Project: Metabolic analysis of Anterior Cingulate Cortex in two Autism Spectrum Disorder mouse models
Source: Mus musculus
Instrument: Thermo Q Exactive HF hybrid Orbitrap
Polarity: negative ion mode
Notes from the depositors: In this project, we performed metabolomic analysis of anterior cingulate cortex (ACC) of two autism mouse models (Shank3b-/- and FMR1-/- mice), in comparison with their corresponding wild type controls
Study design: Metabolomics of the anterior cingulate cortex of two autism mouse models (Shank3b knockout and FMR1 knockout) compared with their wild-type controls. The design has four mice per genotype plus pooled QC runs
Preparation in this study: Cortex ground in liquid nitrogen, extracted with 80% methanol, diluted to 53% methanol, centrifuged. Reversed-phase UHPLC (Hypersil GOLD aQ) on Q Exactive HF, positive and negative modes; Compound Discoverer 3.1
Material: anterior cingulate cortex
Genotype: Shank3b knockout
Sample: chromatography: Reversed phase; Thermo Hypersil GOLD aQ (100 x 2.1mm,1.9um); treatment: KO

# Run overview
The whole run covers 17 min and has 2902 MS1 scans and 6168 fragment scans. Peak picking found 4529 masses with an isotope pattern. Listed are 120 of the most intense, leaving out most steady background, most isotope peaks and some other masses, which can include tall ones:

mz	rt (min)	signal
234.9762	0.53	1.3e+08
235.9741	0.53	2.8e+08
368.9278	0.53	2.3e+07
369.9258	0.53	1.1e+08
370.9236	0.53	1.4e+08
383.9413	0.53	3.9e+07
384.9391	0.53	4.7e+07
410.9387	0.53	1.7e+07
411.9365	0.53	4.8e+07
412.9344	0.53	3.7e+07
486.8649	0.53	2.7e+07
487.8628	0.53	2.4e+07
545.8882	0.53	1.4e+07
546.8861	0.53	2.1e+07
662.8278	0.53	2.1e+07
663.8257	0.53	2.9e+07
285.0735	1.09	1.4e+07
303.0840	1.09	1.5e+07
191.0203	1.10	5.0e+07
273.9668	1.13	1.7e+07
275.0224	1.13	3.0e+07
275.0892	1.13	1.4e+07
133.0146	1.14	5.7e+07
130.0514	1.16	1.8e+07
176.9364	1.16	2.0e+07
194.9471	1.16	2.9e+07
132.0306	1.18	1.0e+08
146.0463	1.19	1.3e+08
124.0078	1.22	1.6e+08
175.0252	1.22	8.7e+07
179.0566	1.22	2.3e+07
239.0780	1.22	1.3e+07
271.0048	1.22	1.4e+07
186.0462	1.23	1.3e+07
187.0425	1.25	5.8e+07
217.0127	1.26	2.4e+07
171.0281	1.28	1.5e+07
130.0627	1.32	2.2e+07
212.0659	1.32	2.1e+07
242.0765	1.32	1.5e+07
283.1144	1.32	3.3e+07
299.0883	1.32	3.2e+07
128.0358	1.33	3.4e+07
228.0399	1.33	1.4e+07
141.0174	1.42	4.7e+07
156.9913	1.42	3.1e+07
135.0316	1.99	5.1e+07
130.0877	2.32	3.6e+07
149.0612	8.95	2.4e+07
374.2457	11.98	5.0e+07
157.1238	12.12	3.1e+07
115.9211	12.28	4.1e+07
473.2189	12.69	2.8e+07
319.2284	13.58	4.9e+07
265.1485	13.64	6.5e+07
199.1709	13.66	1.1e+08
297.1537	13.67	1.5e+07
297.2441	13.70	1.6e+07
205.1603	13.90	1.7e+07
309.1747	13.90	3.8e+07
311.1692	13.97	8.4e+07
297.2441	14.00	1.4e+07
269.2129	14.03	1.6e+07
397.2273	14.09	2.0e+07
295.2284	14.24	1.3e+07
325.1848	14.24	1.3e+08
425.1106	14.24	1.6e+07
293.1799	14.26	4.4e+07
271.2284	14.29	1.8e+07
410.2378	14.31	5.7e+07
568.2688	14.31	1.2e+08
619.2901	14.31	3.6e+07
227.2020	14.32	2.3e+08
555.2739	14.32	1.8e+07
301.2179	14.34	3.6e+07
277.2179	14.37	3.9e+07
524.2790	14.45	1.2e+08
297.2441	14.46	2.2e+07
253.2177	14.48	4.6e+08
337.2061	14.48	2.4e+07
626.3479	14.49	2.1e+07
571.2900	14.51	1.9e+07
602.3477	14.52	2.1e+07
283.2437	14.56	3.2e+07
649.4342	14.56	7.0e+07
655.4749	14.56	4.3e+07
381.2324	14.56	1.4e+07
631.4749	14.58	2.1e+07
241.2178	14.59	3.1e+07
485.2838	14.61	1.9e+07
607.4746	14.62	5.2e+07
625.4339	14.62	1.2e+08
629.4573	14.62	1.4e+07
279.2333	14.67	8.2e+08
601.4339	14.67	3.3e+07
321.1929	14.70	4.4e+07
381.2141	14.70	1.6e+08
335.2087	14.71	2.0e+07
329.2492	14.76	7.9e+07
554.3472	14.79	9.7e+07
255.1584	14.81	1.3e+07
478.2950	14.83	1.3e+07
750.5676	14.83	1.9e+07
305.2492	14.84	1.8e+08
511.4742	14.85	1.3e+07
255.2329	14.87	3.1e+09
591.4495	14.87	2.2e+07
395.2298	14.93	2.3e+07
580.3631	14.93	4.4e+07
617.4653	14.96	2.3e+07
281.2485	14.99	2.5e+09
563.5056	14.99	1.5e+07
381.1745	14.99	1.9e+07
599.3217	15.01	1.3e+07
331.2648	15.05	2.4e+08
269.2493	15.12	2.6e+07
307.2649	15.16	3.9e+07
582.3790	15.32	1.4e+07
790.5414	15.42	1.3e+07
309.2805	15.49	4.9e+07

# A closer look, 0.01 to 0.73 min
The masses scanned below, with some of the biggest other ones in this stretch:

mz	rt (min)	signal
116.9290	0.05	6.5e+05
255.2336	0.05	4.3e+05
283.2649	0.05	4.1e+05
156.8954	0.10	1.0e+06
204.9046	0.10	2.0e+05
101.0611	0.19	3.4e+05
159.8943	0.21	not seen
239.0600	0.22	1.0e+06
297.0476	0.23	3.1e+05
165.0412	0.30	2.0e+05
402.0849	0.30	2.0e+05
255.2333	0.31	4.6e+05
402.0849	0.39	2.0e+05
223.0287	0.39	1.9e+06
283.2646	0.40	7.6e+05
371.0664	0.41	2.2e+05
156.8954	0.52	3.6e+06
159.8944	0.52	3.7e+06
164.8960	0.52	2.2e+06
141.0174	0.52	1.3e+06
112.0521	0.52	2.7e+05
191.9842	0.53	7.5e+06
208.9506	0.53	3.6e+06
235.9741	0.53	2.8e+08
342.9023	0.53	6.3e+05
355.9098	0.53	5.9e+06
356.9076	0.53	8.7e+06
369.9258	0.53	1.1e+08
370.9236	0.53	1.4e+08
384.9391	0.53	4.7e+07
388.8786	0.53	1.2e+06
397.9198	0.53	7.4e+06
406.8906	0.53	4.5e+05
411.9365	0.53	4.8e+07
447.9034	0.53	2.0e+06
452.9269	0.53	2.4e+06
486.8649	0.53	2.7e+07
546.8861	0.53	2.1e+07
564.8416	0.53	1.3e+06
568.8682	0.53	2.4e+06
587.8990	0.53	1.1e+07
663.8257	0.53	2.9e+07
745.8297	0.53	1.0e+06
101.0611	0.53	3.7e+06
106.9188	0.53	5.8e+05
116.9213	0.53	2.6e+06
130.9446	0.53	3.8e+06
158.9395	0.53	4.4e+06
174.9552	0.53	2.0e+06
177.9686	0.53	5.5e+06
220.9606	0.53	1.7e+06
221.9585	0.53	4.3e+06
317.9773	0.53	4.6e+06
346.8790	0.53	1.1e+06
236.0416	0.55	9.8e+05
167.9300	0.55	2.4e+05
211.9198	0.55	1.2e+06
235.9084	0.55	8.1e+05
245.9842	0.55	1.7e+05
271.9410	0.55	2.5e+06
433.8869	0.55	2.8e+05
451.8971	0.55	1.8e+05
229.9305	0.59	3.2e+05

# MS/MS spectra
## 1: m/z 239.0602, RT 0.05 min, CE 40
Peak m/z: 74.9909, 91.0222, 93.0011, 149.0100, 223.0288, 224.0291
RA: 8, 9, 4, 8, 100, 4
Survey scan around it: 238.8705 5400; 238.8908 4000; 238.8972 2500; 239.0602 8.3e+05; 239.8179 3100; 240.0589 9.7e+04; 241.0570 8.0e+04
Ranked ion formulas (unconfirmed): C8H15O6S-, score 0.45.

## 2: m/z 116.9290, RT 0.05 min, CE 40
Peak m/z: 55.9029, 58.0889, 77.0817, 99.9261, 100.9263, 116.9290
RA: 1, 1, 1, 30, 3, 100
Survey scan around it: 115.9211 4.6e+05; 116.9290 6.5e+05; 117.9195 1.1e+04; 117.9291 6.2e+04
Likely inorganic or metal-containing ion.

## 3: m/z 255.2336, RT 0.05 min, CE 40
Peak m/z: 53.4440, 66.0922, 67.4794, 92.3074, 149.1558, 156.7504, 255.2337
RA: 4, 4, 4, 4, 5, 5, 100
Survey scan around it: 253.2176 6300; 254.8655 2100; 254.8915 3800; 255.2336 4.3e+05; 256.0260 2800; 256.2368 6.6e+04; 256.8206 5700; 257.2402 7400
Ion formula probably C16H31O2-. A better scan would help confirm this.

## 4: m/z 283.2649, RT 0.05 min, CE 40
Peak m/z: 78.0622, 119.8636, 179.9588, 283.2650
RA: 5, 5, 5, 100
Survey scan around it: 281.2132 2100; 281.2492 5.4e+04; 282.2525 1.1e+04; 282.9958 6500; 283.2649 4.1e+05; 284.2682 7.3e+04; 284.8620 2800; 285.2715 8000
Composition C18H35O2-; not identified further.

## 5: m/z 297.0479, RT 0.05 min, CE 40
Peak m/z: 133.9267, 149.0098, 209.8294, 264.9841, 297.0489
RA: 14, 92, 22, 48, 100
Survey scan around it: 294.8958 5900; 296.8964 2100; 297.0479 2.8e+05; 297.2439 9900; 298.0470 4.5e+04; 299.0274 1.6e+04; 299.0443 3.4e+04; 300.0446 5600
Likely inorganic or metal-containing ion.

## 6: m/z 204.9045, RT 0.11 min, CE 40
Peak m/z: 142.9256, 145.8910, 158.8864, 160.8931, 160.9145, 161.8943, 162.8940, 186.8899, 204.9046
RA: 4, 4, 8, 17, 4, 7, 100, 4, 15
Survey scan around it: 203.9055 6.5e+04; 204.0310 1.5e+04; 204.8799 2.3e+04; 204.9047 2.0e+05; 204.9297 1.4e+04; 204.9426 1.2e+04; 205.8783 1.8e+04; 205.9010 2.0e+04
Likely inorganic or metal-containing ion.

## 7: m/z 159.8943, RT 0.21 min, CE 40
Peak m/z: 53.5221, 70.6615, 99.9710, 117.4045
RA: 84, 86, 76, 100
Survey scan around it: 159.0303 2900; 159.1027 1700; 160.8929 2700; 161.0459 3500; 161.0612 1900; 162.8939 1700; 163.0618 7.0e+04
Likely inorganic or metal-containing ion. A better scan would help confirm this.

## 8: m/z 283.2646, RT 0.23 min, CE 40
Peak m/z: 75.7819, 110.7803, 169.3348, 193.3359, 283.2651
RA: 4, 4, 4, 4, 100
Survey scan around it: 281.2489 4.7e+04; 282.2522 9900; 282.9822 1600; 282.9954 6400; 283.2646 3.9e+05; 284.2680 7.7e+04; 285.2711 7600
Ion formula probably C18H35O2-. A better scan would help confirm this.

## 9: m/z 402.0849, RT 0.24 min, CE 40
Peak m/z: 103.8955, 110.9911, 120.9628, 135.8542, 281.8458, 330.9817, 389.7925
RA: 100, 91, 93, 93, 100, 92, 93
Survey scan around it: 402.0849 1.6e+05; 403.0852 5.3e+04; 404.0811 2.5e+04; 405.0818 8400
Likely inorganic or metal-containing ion.

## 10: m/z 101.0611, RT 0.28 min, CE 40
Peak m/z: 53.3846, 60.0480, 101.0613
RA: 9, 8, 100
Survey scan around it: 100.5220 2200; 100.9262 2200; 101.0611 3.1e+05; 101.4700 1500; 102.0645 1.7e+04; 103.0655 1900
Composition C5H9O2-; not identified further. A better scan would help confirm this.

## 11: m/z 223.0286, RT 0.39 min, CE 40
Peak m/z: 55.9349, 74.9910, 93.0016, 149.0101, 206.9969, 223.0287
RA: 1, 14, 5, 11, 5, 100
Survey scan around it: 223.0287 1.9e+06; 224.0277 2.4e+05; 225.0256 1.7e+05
Likely inorganic or metal-containing ion. A better scan would help confirm this.

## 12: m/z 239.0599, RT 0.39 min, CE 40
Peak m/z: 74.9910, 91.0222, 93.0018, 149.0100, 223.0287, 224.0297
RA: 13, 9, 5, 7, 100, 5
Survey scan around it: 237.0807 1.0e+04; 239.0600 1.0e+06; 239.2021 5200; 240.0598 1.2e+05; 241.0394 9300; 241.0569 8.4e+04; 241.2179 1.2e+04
Ranked ion formulas (unconfirmed): C8H15O6S-, score 0.85; C11H12ClN2O2-, score 0.14. Top candidate: [M-H]- of C8H16O6S. Assuming C8H15O6S-: peaks explained: 223.0287 C7H11O6S-, 149.0100 C4H5O6-, 93.0018 C2H5O2S-, 91.0222 C3H7OS-, 74.9910 C2H3OS-.

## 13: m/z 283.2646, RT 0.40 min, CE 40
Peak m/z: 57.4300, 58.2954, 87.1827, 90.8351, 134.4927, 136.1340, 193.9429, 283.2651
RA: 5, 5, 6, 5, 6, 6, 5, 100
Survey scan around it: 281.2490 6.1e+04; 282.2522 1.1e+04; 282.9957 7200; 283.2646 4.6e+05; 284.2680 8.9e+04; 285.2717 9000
Ion formula probably C18H35O2-. A better scan would help confirm this.

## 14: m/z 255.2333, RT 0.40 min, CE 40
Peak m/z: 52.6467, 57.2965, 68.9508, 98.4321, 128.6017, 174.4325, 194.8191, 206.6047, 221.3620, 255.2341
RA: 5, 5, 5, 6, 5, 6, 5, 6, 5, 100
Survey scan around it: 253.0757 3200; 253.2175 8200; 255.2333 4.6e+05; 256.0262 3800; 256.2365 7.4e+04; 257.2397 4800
Ion formula probably C16H31O2-. A better scan would help confirm this.

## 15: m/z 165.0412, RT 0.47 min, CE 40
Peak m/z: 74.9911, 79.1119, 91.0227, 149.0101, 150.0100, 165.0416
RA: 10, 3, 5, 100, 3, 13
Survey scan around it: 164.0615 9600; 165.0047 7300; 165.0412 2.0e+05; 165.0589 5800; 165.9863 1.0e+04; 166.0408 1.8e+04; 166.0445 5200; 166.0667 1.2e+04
Ranked ion formulas (unconfirmed): C6H13OS2-, score 0.49.

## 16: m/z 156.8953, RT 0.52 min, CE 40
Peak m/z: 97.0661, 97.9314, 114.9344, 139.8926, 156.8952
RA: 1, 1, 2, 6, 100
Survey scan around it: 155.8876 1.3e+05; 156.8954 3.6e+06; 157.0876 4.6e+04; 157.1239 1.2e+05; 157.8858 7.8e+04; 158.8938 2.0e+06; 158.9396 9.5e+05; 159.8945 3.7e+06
Likely inorganic or metal-containing ion.

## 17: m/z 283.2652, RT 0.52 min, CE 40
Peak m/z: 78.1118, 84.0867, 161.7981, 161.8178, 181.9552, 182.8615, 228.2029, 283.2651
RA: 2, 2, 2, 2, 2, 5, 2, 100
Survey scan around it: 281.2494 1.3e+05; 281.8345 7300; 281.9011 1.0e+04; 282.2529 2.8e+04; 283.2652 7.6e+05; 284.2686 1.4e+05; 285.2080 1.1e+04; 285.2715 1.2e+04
Ion formula probably C18H35O2-.

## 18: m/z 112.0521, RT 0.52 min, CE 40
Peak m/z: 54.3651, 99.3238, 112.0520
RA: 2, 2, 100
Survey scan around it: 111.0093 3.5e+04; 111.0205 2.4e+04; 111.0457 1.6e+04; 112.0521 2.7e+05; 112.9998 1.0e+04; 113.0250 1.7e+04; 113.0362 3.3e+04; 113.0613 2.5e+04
Ion formula probably C4H6N3O-. A better scan would help confirm this.

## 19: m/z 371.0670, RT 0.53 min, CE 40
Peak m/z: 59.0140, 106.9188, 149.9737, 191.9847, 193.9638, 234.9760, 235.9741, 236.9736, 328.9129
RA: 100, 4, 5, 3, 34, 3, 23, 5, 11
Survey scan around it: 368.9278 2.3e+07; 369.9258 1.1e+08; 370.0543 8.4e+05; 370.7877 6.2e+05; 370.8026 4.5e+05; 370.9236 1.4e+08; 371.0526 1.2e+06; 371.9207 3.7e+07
Likely inorganic or metal-containing ion.

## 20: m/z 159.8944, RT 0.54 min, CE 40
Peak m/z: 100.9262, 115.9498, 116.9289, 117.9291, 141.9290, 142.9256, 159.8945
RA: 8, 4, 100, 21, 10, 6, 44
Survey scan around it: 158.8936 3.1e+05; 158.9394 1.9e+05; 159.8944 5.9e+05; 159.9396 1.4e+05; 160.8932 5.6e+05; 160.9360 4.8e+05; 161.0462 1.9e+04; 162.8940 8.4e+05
Likely inorganic or metal-containing ion.

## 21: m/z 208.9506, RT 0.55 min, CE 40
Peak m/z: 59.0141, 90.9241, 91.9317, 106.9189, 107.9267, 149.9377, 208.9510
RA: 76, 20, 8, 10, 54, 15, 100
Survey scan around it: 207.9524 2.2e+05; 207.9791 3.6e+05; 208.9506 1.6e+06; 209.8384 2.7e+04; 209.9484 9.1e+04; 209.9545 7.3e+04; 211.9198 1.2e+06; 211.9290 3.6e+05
Likely inorganic or metal-containing ion.

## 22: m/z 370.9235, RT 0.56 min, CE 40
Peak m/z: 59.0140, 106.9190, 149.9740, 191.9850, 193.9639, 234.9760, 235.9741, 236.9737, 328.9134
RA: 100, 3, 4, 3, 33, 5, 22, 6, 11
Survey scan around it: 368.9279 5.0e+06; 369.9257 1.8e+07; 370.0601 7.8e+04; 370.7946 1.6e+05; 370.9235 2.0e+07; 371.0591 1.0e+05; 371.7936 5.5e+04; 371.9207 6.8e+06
Likely inorganic or metal-containing ion.

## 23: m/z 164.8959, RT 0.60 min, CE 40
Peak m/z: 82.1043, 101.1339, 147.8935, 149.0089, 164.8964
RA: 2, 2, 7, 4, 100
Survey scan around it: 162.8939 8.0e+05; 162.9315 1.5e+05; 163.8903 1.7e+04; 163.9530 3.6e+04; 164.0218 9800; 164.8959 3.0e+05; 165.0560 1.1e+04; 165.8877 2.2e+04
Likely inorganic or metal-containing ion. A better scan would help confirm this.

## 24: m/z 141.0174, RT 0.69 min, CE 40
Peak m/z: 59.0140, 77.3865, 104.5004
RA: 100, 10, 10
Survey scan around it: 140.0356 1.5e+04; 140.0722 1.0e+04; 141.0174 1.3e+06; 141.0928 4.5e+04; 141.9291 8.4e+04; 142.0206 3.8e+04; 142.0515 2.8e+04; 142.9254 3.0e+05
Probably not a sample metabolite as such: salt cluster ion, C4H6O4Na-. A better scan would help confirm this.

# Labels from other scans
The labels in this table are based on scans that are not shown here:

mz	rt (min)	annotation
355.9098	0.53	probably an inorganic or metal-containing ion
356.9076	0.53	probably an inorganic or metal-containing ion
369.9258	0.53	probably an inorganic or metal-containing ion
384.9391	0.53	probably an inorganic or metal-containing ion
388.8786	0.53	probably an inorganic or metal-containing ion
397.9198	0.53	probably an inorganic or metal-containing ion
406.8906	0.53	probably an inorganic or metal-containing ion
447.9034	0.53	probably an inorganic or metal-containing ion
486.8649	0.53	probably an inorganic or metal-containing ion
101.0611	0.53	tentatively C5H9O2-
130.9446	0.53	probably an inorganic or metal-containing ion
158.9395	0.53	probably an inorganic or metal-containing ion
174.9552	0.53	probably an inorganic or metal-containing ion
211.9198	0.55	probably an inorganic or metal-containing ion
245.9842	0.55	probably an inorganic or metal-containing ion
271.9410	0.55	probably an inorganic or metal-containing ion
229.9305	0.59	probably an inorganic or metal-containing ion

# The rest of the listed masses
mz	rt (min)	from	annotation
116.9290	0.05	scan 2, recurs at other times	probably an inorganic or metal-containing ion (perhaps background, or a peak's tail)
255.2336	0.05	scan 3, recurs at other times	tentatively C16H31O2- (perhaps background, or a peak's tail)
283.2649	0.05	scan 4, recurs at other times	probably C18H35O2- (perhaps background, or a peak's tail)
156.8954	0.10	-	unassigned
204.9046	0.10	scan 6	probably an inorganic or metal-containing ion
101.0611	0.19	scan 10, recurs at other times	probably C5H9O2- (perhaps background, or a peak's tail)
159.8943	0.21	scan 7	probably an inorganic or metal-containing ion (not in the survey scan, so doubtful)
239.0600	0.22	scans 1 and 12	unassigned
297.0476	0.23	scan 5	probably an inorganic or metal-containing ion
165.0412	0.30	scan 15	unassigned
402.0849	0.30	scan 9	probably an inorganic or metal-containing ion
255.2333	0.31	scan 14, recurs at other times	tentatively C16H31O2- (perhaps background, or a peak's tail)
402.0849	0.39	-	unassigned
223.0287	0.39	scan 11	probably an inorganic or metal-containing ion
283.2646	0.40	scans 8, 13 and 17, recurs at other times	tentatively C18H35O2- (perhaps background, or a peak's tail)
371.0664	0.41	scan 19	probably an inorganic or metal-containing ion
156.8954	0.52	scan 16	probably an inorganic or metal-containing ion
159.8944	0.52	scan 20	probably an inorganic or metal-containing ion
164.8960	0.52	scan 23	probably an inorganic or metal-containing ion
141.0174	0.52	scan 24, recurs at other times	probably a salt cluster ion (perhaps background, or a peak's tail)
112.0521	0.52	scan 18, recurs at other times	tentatively C4H6N3O- (perhaps background, or a peak's tail)
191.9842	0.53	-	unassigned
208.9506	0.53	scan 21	probably an inorganic or metal-containing ion
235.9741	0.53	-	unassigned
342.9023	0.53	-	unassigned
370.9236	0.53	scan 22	probably an inorganic or metal-containing ion
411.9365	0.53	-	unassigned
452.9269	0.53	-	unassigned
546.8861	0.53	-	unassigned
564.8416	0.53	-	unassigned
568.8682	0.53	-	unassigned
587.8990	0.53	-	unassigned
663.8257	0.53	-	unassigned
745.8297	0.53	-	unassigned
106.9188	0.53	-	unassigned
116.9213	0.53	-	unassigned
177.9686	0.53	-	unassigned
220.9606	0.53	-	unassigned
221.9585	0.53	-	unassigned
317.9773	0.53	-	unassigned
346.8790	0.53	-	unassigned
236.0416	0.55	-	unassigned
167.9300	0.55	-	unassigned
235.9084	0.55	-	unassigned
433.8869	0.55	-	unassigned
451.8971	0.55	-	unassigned